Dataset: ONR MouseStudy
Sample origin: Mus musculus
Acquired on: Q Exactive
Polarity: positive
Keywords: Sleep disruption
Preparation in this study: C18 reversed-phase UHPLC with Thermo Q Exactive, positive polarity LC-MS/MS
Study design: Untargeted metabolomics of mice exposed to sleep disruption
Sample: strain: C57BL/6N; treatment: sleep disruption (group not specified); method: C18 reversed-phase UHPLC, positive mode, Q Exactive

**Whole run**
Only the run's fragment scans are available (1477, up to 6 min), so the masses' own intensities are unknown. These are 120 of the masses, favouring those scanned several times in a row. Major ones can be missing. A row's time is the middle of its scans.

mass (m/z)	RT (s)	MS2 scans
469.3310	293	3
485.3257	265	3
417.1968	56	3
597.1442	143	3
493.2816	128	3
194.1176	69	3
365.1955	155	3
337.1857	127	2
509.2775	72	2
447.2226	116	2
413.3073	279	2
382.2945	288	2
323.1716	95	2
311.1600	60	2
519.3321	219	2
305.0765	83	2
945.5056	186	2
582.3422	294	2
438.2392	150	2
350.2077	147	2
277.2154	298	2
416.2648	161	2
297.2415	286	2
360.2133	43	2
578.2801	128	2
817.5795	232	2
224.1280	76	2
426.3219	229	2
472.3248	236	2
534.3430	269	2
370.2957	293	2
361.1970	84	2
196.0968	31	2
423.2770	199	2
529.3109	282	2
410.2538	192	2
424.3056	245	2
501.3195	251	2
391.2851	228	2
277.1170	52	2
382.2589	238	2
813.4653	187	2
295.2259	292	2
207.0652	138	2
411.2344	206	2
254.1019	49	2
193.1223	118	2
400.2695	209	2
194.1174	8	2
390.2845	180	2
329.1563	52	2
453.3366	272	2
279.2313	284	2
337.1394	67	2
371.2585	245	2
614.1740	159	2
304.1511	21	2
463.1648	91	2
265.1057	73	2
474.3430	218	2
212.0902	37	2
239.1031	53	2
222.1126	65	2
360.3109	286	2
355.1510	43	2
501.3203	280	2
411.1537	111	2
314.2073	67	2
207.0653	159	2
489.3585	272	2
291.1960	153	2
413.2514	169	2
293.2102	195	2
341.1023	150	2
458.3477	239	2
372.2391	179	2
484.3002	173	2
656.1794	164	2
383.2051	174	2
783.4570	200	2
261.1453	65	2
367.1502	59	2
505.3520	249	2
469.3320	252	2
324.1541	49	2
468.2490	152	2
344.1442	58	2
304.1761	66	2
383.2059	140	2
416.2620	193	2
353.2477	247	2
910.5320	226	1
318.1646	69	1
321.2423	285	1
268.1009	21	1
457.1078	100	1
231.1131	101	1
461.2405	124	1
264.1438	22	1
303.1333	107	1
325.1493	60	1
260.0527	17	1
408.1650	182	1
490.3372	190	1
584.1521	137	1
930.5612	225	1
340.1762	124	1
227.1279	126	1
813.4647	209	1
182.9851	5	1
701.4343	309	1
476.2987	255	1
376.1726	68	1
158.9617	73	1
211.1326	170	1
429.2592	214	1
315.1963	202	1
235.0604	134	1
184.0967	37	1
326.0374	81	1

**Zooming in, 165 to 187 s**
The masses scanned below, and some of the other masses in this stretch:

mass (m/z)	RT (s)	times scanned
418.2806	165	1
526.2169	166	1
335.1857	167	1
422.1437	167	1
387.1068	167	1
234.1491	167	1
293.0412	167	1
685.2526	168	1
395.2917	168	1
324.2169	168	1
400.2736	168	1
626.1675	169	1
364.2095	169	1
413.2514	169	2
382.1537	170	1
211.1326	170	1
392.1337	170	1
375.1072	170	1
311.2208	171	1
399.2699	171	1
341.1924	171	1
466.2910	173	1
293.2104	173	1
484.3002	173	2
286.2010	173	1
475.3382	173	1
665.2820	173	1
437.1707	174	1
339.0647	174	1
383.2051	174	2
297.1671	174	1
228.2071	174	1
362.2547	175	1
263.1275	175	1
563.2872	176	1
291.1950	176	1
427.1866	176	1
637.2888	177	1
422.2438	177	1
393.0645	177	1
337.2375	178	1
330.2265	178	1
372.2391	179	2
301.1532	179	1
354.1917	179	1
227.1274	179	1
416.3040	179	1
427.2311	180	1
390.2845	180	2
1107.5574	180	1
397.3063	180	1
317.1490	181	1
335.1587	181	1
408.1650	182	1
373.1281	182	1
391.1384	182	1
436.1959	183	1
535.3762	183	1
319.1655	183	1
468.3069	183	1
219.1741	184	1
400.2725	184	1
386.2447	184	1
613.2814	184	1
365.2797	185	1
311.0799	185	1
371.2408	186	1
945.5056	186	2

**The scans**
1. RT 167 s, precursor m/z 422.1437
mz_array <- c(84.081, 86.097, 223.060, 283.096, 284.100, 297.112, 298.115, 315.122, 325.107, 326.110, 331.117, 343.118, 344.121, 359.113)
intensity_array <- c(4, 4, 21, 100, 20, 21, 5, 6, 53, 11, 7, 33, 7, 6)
Ion C20H24NO9+, likely [M+NH4]+ of C20H20O9; structure open.
Peak assignments:
m/z 359.113 C19H19O7+ (loss of CH5NO2)
m/z 343.118 C19H19O6+ (loss of CH5NO3)
m/z 331.117 C18H19O6+ (loss of C2H5NO3)
m/z 325.107 C19H17O5+
m/z 315.122 C18H19O5+
m/z 297.112 C18H17O4+
m/z 283.096 C17H15O4+
m/z 223.060 C11H11O5+

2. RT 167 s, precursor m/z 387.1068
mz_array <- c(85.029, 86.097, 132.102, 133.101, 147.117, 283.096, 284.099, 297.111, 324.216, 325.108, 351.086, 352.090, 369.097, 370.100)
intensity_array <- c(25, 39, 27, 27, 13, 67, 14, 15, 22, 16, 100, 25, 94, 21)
Losses from the precursor: H2O to 369.097, 2 H2O to 351.086. By mass alone: 147.117 C11H15+, 133.101 C10H13+, 86.097 C5H12N+, 85.029 C4H5O2+. Often a marker: 86.097 (leucine or isoleucine immonium); isomers are possible. Tentative formulas, best first: C12H23N2O10S+, score 0.08.

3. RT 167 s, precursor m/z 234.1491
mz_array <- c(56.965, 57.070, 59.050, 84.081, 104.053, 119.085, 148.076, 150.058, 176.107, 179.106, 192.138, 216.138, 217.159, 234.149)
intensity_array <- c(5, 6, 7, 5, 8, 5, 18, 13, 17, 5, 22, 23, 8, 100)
Composition C14H20NO2+; not identified further.
Peak assignments:
m/z 234.149 precursor
m/z 216.138 C14H18NO+ (loss of H2O)
m/z 192.138 C12H18NO+ (loss of C2H2O)
m/z 179.106 C11H15O2+ (loss of C3H5N)
m/z 176.107 C11H14NO+ (loss of C3H6O)
m/z 148.076 C9H10NO+ (loss of C5H10O)
m/z 119.085 C9H11+
m/z 84.081 C5H10N+
m/z 59.050 C3H7O+
m/z 57.070 C4H9+

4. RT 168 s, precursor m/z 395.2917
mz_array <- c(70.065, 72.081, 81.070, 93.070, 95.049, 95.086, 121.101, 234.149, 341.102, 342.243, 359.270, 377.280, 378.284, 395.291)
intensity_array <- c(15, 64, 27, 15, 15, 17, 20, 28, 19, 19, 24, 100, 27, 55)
Ion C22H39N2O4+, likely [M+H]+ of C22H38N2O4; structure open.
Peak assignments:
m/z 395.291 precursor
m/z 377.280 C22H37N2O3+ (loss of H2O)
m/z 359.270 C22H35N2O2+ (loss of 2 H2O)
m/z 342.243 C22H32NO2+ (loss of 2 H2O + NH3)
m/z 234.149 C14H20NO2+
m/z 121.101 C9H13+
m/z 95.086 C7H11+
m/z 95.049 C6H7O+
m/z 93.070 C7H9+
m/z 81.070 C6H9+
m/z 72.081 C4H10N+
m/z 70.065 C4H8N+

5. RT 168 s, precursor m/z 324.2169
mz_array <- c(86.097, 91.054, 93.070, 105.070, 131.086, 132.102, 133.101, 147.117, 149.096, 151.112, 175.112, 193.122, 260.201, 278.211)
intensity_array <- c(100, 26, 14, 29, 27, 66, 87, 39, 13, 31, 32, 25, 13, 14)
Composition C18H30NO4+; not identified further. Likely class: Carboxylic acids and derivatives.
Peak assignments:
m/z 278.211 C17H28NO2+ (loss of CH2O2)
m/z 260.201 C17H26NO+ (loss of CH2O2 + H2O)
m/z 193.122 C12H17O2+
m/z 175.112 C12H15O+
m/z 151.112 C10H15O+
m/z 149.096 C10H13O+
m/z 147.117 C11H15+
m/z 133.101 C10H13+
m/z 132.102 C6H14NO2+
m/z 131.086 C10H11+
m/z 105.070 C8H9+
m/z 93.070 C7H9+
m/z 91.054 C7H7+
m/z 86.097 C5H12N+

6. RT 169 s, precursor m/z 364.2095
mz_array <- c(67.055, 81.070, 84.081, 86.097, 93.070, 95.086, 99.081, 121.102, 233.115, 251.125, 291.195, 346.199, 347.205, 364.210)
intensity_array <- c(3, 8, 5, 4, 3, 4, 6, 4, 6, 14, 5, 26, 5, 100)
Ion C18H31NNaO5+, likely [M+Na]+ of C18H31NO5; structure open.
Peak assignments:
m/z 364.210 precursor
m/z 346.199 C18H29NNaO4+ (loss of H2O)
m/z 251.125 C12H20NaO4+
m/z 233.115 C12H18NaO3+
m/z 121.102 C9H13+
m/z 99.081 C6H11O+
m/z 95.086 C7H11+
m/z 93.070 C7H9+
m/z 86.097 C5H12N+
m/z 84.081 C5H10N+
m/z 81.070 C6H9+
m/z 67.055 C5H7+

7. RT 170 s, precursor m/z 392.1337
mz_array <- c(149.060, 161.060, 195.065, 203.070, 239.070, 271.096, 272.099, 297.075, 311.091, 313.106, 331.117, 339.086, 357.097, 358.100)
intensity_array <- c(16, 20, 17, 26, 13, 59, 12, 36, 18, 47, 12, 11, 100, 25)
Ion C19H22NO8+, likely [M+NH4]+ of C19H18O8; structure open.
Peak assignments:
m/z 357.097 C19H17O7+ (loss of H2O + NH3)
m/z 339.086 C19H15O6+ (loss of 2 H2O + NH3)
m/z 331.117 C18H19O6+ (loss of CH3NO2)
m/z 313.106 C18H17O5+ (loss of CH5NO3)
m/z 311.091 C18H15O5+
m/z 297.075 C17H13O5+
m/z 271.096 C16H15O4+
m/z 239.070 C15H11O3+
m/z 203.070 C12H11O3+
m/z 195.065 C10H11O4+
m/z 161.060 C10H9O2+
m/z 149.060 C9H9O2+

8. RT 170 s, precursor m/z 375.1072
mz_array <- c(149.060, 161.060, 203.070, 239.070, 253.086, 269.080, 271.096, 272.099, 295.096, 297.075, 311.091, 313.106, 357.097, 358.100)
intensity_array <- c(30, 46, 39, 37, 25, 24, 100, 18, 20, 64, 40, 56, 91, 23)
Elutes with scan 7, and the two masses fit one molecule, C19H18O8, as [M+NH4]+ there and [M+H]+ here. So this ion is probably C19H19O8+.
Peak assignments:
m/z 357.097 C19H17O7+ (loss of H2O)
m/z 313.106 C18H17O5+ (loss of CH2O3)
m/z 311.091 C18H15O5+ (loss of CH2O2 + H2O)
m/z 297.075 C17H13O5+ (loss of C2H6O3)
m/z 295.096 C18H15O4+ (loss of CH4O4)
m/z 271.096 C16H15O4+
m/z 269.080 C16H13O4+
m/z 253.086 C16H13O3+
m/z 239.070 C15H11O3+
m/z 203.070 C12H11O3+
m/z 161.060 C10H9O2+
m/z 149.060 C9H9O2+

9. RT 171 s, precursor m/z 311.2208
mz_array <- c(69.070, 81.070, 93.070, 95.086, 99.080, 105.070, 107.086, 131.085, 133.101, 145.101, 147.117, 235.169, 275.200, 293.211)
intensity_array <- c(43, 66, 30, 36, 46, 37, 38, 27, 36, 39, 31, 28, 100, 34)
The ion is best explained as C18H31O4+.
Peak assignments:
m/z 293.211 C18H29O3+ (loss of H2O)
m/z 275.200 C18H27O2+ (loss of 2 H2O)
m/z 235.169 C15H23O2+ (loss of C3H8O2)
m/z 147.117 C11H15+
m/z 145.101 C11H13+
m/z 133.101 C10H13+
m/z 131.085 C10H11+
m/z 107.086 C8H11+
m/z 105.070 C8H9+
m/z 99.080 C6H11O+
m/z 95.086 C7H11+
m/z 93.070 C7H9+
m/z 81.070 C6H9+
m/z 69.070 C5H9+

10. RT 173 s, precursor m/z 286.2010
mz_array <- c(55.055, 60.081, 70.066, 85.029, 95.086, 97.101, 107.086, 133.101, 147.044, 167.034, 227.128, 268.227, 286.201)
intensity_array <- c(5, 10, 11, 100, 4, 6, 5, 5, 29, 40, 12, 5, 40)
Fragments are those of a acylcarnitine. Mass fits CAR 8:1, C15H27NO4, as [M+H]+.
Peak assignments:
m/z 286.201 precursor
m/z 227.128 C12H19O4+ (loss of C3H9N)
m/z 147.044 C9H7O2+
m/z 133.101 C10H13+
m/z 107.086 C8H11+
m/z 97.101 C7H13+
m/z 95.086 C7H11+
m/z 85.029 C4H5O2+
m/z 70.066 C4H8N+
m/z 60.081 C3H10N+
m/z 55.055 C4H7+

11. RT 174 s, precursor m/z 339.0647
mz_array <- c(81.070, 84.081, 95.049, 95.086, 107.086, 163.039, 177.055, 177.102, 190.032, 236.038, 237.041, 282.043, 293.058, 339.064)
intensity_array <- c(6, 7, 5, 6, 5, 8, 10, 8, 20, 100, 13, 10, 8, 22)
Best ion formula, uncertain: C14H15N2O6S+.
Peak assignments:
m/z 339.064 precursor
m/z 293.058 C13H13N2O4S+ (loss of CH2O2)
m/z 282.043 C12H12NO5S+ (loss of C2H3NO)
m/z 236.038 C11H10NO3S+
m/z 190.032 C10H8NOS+
m/z 177.102 C10H13N2O+
m/z 177.055 C10H9O3+
m/z 163.039 C9H7O3+
m/z 107.086 C8H11+
m/z 95.086 C7H11+
m/z 95.049 C6H7O+
m/z 84.081 C5H10N+
m/z 81.070 C6H9+

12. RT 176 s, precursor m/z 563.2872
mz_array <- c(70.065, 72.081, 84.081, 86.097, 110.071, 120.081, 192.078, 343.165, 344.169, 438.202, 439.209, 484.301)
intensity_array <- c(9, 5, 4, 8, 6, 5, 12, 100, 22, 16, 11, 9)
Best ion formula, uncertain: C29H40N4NaO6+. This ion alone may not settle the call.
Peak assignments:
m/z 439.209 C24H32NaO6+
m/z 192.078 C12H11NNa+
m/z 120.081 C8H10N+
m/z 110.071 C5H8N3+
m/z 86.097 C5H12N+
m/z 84.081 C5H10N+
m/z 72.081 C4H10N+
m/z 70.065 C4H8N+

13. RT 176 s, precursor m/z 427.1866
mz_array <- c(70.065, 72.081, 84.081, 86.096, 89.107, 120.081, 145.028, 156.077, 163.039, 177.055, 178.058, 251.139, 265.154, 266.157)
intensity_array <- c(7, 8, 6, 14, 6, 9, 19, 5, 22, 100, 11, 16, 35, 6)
Ion C23H27N2O6+, likely [M+H]+ of C23H26N2O6; structure open. Likely class: Phenols.
Candidates for C23H26N2O6 [M+H]+, with the chance of each:
COc1cc(C=CC(=O)NCCCCNC(=O)C=Cc2ccc(O)c(O)c2)ccc1O (in silico) (0.20)
other (0.80)
Peak assignments:
m/z 265.154 C14H21N2O3+
m/z 251.139 C13H19N2O3+
m/z 177.055 C10H9O3+
m/z 163.039 C9H7O3+
m/z 145.028 C9H5O2+
m/z 120.081 C8H10N+
m/z 89.107 C4H13N2+
m/z 86.096 C5H12N+
m/z 84.081 C5H10N+
m/z 72.081 C4H10N+
m/z 70.065 C4H8N+

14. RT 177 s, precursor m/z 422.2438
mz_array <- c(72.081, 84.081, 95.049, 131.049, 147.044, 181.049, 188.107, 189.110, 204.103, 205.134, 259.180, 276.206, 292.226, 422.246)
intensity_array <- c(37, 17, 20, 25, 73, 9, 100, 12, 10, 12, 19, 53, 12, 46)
Ion C25H32N3O3+, likely [M+H]+ of C25H31N3O3; structure open.
Peak assignments:
m/z 422.246 precursor
m/z 276.206 C16H26N3O+
m/z 259.180 C16H23N2O+
m/z 205.134 C12H17N2O+
m/z 204.103 C12H14NO2+
m/z 188.107 C12H14NO+
m/z 147.044 C9H7O2+
m/z 131.049 C9H7O+
m/z 95.049 C6H7O+
m/z 84.081 C5H10N+
m/z 72.081 C4H10N+

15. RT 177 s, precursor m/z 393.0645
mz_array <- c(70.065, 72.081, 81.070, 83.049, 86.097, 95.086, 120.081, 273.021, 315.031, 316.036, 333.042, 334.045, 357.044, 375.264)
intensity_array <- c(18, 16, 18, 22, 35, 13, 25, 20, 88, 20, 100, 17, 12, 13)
Best ion formula, uncertain: C18H15ClFN2O5+.
Candidates for C18H14ClFN2O5 [M+H]+, with the chance of each:
COC(=O)C12CCCC1C(c1cc(N3C(=O)C=CC3=O)c(F)cc1Cl)=NO2 (0.22)
other (0.78)
Peak assignments:
m/z 357.044 C18H11ClFN2O3+ (loss of 2 H2O)
m/z 333.042 C16H11ClFN2O3+ (loss of C2H4O2)
m/z 315.031 C16H9ClFN2O2+ (loss of C2H6O3)
m/z 120.081 C8H10N+
m/z 95.086 C7H11+
m/z 83.049 C5H7O+
m/z 81.070 C6H9+
m/z 72.081 C4H10N+
m/z 70.065 C4H8N+

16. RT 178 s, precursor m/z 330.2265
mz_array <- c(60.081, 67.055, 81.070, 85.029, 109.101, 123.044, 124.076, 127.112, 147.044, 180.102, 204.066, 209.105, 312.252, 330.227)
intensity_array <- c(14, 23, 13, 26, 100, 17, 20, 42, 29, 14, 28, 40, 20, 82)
By mass alone: 109.101 C8H13+, 85.029 C4H5O2+, 81.070 C6H9+, 67.055 C5H7+, 60.081 C3H10N+. Often a marker: 85.029 (the acylcarnitine marker); isomers are possible. Tentative formulas, best first: C17H32NO5+, score 0.20.

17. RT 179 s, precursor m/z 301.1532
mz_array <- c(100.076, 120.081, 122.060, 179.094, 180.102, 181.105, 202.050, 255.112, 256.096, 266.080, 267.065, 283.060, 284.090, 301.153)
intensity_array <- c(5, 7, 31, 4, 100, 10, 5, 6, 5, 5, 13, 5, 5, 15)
Composition C17H21N2O3+; not identified further.
Peak assignments:
m/z 301.153 precursor
m/z 256.096 C15H14NO3+ (loss of C2H7N)
m/z 255.112 C15H15N2O2+ (loss of C2H6O)
m/z 202.050 C11H8NO3+ (loss of C6H13N)
m/z 180.102 C10H14NO2+
m/z 122.060 C7H8NO+
m/z 120.081 C8H10N+
m/z 100.076 C5H10NO+

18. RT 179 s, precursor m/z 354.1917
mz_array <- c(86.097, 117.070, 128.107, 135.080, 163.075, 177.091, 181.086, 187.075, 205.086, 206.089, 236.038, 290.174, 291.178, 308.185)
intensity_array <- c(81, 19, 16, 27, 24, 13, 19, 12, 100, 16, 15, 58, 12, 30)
Ion C18H28NO6+, likely [M+H]+ of C18H27NO6; structure open. Likely class: Carboxylic acids and derivatives.
Candidates for C18H27NO6 [M+H]+, with the chance of each:
CCC(C)C(NC(=O)CC1CCC(=O)C1CC=CCC(=O)O)C(=O)O (0.48)
other (0.52)
Peak assignments:
m/z 308.185 C17H26NO4+ (loss of CH2O2)
m/z 290.174 C17H24NO3+ (loss of CH2O2 + H2O)
m/z 205.086 C12H13O3+
m/z 187.075 C12H11O2+
m/z 181.086 C10H13O3+
m/z 177.091 C11H13O2+
m/z 163.075 C10H11O2+
m/z 135.080 C9H11O+
m/z 128.107 C7H14NO+
m/z 117.070 C9H9+
m/z 86.097 C5H12N+

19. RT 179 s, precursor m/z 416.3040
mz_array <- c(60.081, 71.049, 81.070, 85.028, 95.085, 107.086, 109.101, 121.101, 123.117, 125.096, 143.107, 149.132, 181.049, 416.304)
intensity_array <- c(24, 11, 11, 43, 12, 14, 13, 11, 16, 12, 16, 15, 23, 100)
By mass alone: 149.132 C11H17+, 123.117 C9H15+, 121.101 C9H13+, 109.101 C8H13+, 107.086 C8H11+, 95.085 C7H11+, 85.028 C4H5O2+, 81.070 C6H9+, 60.081 C3H10N+. Often a marker: 85.028 (the acylcarnitine marker); isomers are possible.

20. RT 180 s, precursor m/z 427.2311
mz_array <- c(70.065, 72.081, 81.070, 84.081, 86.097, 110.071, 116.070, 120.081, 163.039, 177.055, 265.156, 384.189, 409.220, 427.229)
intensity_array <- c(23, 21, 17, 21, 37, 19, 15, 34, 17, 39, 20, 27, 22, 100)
Losses from the precursor: H2O to 409.220. By mass alone: 120.081 C8H10N+, 116.070 C5H10NO2+, 86.097 C5H12N+, 84.081 C5H10N+, 81.070 C6H9+, 72.081 C4H10N+, 70.065 C4H8N+. Often a marker: 120.081 (phenylalanine immonium), 86.097 (leucine or isoleucine immonium), 84.081 (lysine or pipecolate immonium); isomers are possible.

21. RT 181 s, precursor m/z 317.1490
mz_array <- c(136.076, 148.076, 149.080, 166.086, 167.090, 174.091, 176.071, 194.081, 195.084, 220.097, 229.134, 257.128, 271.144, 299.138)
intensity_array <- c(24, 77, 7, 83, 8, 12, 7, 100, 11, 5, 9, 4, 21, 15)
Ion C17H21N2O4+, likely [M+H]+ of C17H20N2O4; structure open.
Candidates for C17H20N2O4 [M+H]+, with the chance of each:
Cc1c(C=O)[nH]c(Cc2[nH]c(C=O)c(C)c2CCC(=O)O)c1C (in silico) (0.13)
Cc1c(C=O)[nH]c(Cc2[nH]c(C=O)c(CCC(=O)O)c2C)c1C (in silico) (0.03)
other (0.84)
Peak assignments:
m/z 299.138 C17H19N2O3+ (loss of H2O)
m/z 271.144 C16H19N2O2+ (loss of CH2O2)
m/z 257.128 C15H17N2O2+ (loss of C2H4O2)
m/z 229.134 C14H17N2O+ (loss of C3H4O3)
m/z 220.097 C12H14NO3+ (loss of C5H7NO)
m/z 194.081 C10H12NO3+
m/z 176.071 C10H10NO2+
m/z 174.091 C11H12NO+
m/z 166.086 C9H12NO2+
m/z 148.076 C9H10NO+
m/z 136.076 C8H10NO+

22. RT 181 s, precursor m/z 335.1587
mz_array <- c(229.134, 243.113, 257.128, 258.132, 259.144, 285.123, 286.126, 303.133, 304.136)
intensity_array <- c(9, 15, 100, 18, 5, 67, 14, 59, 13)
Ion C17H23N2O5+, likely [M+H]+ of C17H22N2O5; structure open.
Peak assignments:
m/z 303.133 C16H19N2O4+ (loss of CH4O)
m/z 285.123 C16H17N2O3+
m/z 259.144 C15H19N2O2+ (loss of C2H4O3)
m/z 257.128 C15H17N2O2+ (loss of C2H6O3)
m/z 243.113 C14H15N2O2+ (loss of C3H8O3)
m/z 229.134 C14H17N2O+

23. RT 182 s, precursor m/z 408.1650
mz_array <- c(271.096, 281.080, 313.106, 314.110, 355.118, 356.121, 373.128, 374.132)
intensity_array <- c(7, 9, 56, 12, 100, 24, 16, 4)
Tentatively COc1cc(CCC(=O)O)cc(-c2cc(CCC(=O)O)cc(OC)c2O)c1O (C20H22O8, [M+NH4]+). Likely class: Phenylpropanoic acids.
Candidates for C20H22O8 [M+NH4]+, with the chance of each:
COc1cc(CCC(=O)O)cc(-c2cc(CCC(=O)O)cc(OC)c2O)c1O (0.64)
other (0.36)
Peak assignments:
m/z 373.128 C20H21O7+ (loss of H2O + NH3)
m/z 355.118 C20H19O6+ (loss of 2 H2O + NH3)
m/z 313.106 C18H17O5+
m/z 281.080 C17H13O4+
m/z 271.096 C16H15O4+

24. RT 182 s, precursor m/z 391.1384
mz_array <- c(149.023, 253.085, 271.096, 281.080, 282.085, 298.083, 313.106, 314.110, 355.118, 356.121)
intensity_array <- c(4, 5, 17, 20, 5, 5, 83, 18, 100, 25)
Appears at about the same time as scan 23, and the two masses fit one molecule, C20H22O8, as [M+NH4]+ there and [M+H]+ here. So this ion is probably C20H23O8+.
Candidates for C20H22O8 [M+H]+, with the chance of each:
COc1cc(CCC(=O)O)cc(-c2cc(CCC(=O)O)cc(OC)c2O)c1O (0.30)
COc1ccc(-c2c(CCC(=O)O)cc(OC)c(OC)c2OC)c(C(=O)O)c1 (0.04)
other (0.66)
Peak assignments:
m/z 355.118 C20H19O6+ (loss of 2 H2O)
m/z 313.106 C18H17O5+ (loss of C2H6O3)
m/z 281.080 C17H13O4+
m/z 271.096 C16H15O4+
m/z 253.085 C16H13O3+
m/z 149.023 C8H5O3+

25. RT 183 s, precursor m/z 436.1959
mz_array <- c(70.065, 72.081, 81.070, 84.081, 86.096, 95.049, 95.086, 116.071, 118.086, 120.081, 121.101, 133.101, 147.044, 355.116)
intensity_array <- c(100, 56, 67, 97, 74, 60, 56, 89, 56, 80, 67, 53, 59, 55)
Best ion formula, uncertain: C22H30NO8+.
Peak assignments:
m/z 355.116 C20H19O6+
m/z 147.044 C9H7O2+
m/z 133.101 C10H13+
m/z 121.101 C9H13+
m/z 120.081 C8H10N+
m/z 118.086 C5H12NO2+
m/z 116.071 C5H10NO2+
m/z 95.086 C7H11+
m/z 95.049 C6H7O+
m/z 86.096 C5H12N+
m/z 84.081 C5H10N+
m/z 81.070 C6H9+
m/z 72.081 C4H10N+
m/z 70.065 C4H8N+

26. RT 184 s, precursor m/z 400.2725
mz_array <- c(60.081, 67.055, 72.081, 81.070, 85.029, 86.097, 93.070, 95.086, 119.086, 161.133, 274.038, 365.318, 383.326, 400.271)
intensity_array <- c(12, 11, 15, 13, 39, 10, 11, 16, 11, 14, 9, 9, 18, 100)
Tentatively the lipid CAR 14:2;O2 (C21H37NO6, [M+H]+).
Peak assignments:
m/z 400.271 precursor
m/z 161.133 C12H17+
m/z 119.086 C9H11+
m/z 95.086 C7H11+
m/z 93.070 C7H9+
m/z 86.097 C5H12N+
m/z 85.029 C4H5O2+
m/z 81.070 C6H9+
m/z 72.081 C4H10N+
m/z 67.055 C5H7+
m/z 60.081 C3H10N+

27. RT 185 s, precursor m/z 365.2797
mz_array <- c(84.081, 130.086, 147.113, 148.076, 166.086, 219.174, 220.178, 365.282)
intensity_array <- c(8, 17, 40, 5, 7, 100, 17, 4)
Ion C21H37N2O3+, likely [M+H]+ of C21H36N2O3; structure open. Likely class: Carboxylic acids and derivatives.
Candidates for C21H36N2O3 [M+H]+, with the chance of each:
CC(C)(C)c1cc(CNCCCCC(N)C(=O)O)cc(C(C)(C)C)c1O (in silico) (0.20)
other (0.80)
Peak assignments:
m/z 365.282 precursor
m/z 219.174 C15H23O+
m/z 166.086 C9H12NO2+
m/z 148.076 C9H10NO+
m/z 147.113 C6H15N2O2+
m/z 130.086 C6H12NO2+
m/z 84.081 C5H10N+

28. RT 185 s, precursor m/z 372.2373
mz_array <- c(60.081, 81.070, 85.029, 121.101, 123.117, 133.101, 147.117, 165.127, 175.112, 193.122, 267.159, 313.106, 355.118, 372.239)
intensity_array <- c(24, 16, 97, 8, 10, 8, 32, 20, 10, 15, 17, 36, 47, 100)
acylcarnitine; CAR 12:2;O2; C19H33NO6; [M+H]+. The places of the oxygens and of any double bond are not determined.
Peak assignments:
m/z 372.239 precursor
m/z 267.159 C15H23O4+
m/z 193.122 C12H17O2+
m/z 175.112 C12H15O+
m/z 165.127 C11H17O+
m/z 147.117 C11H15+
m/z 133.101 C10H13+
m/z 123.117 C9H15+
m/z 121.101 C9H13+
m/z 85.029 C4H5O2+
m/z 81.070 C6H9+
m/z 60.081 C3H10N+

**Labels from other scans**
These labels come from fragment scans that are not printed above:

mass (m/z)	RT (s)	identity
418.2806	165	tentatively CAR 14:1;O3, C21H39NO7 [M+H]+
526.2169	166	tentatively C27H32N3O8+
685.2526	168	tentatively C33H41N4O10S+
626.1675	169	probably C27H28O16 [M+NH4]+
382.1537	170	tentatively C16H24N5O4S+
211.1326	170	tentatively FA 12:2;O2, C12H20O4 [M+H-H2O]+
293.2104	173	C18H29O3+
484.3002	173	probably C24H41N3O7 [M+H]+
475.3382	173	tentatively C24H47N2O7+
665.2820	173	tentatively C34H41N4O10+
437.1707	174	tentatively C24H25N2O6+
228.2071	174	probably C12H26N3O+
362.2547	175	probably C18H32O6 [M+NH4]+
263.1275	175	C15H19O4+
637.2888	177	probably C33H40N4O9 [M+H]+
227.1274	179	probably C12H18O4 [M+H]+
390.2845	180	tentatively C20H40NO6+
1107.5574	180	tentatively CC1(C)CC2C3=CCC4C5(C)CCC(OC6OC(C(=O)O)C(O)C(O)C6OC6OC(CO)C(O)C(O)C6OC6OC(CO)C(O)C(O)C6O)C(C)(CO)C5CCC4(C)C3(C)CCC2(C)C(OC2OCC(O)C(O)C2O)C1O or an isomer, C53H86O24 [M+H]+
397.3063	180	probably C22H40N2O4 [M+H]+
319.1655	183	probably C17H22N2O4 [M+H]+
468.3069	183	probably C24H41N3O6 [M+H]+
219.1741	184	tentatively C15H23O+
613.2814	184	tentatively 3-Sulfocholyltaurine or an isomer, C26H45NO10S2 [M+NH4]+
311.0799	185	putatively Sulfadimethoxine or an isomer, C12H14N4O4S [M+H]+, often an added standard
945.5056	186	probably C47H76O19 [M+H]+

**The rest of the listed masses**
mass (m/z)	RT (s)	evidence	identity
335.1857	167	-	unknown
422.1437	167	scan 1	probably C20H20O9 [M+NH4]+
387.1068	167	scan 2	unknown
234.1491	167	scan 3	C14H20NO2+
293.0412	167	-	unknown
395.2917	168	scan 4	probably C22H38N2O4 [M+H]+
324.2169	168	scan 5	C18H30NO4+
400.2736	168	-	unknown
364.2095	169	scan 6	probably C18H31NO5 [M+Na]+
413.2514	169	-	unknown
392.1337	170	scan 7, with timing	probably [M+NH4]+ of the molecule that gives 375.1072 (C19H18O8)
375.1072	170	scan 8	probably C19H18O8 [M+H]+
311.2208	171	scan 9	C18H31O4+
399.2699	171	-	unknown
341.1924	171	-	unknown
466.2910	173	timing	probably [M+H-H2O]+ of the molecule that gives 484.3002 (C24H41N3O7)
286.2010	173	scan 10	CAR 8:1, C15H27NO4 [M+H]+
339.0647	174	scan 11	tentatively C14H15N2O6S+
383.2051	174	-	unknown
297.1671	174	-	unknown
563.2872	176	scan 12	tentatively C29H40N4NaO6+
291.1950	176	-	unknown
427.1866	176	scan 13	probably C23H26N2O6 [M+H]+
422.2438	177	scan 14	probably C25H31N3O3 [M+H]+
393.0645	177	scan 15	tentatively C18H15ClFN2O5+
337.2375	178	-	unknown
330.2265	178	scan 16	unknown
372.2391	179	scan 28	CAR 12:2;O2, C19H33NO6 [M+H]+
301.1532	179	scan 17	C17H21N2O3+
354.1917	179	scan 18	probably C18H27NO6 [M+H]+
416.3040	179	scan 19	unknown
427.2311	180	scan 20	unknown
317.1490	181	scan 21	probably C17H20N2O4 [M+H]+
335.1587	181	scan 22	probably C17H22N2O5 [M+H]+
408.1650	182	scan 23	tentatively COc1cc(CCC(=O)O)cc(-c2cc(CCC(=O)O)cc(OC)c2O)c1O, C20H22O8 [M+NH4]+
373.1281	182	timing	probably [M+H-H2O]+ of the molecule that gives 408.1650 (C20H22O8)
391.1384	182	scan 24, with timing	probably [M+H]+ of the molecule that gives 408.1650 (C20H22O8)
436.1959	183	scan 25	tentatively C22H30NO8+
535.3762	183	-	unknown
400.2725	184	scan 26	tentatively CAR 14:2;O2, C21H37NO6 [M+H]+
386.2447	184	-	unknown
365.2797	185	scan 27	probably C21H36N2O3 [M+H]+
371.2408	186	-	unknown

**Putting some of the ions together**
- At 170 s, 2 masses probably come from one molecule, C19H18O8: 375.1072 [M+H]+ and 392.1337 [M+NH4]+.
- At 173 s, 2 masses probably come from one molecule, C24H41N3O7: 484.3002 [M+H]+ and 466.2910 [M+H-H2O]+.
- At 182 s, 3 masses probably come from one molecule, tentatively COc1cc(CCC(=O)O)cc(-c2cc(CCC(=O)O)cc(OC)c2O)c1O (C20H22O8): 408.1650 [M+NH4]+, 391.1384 [M+H]+ and 373.1281 [M+H-H2O]+.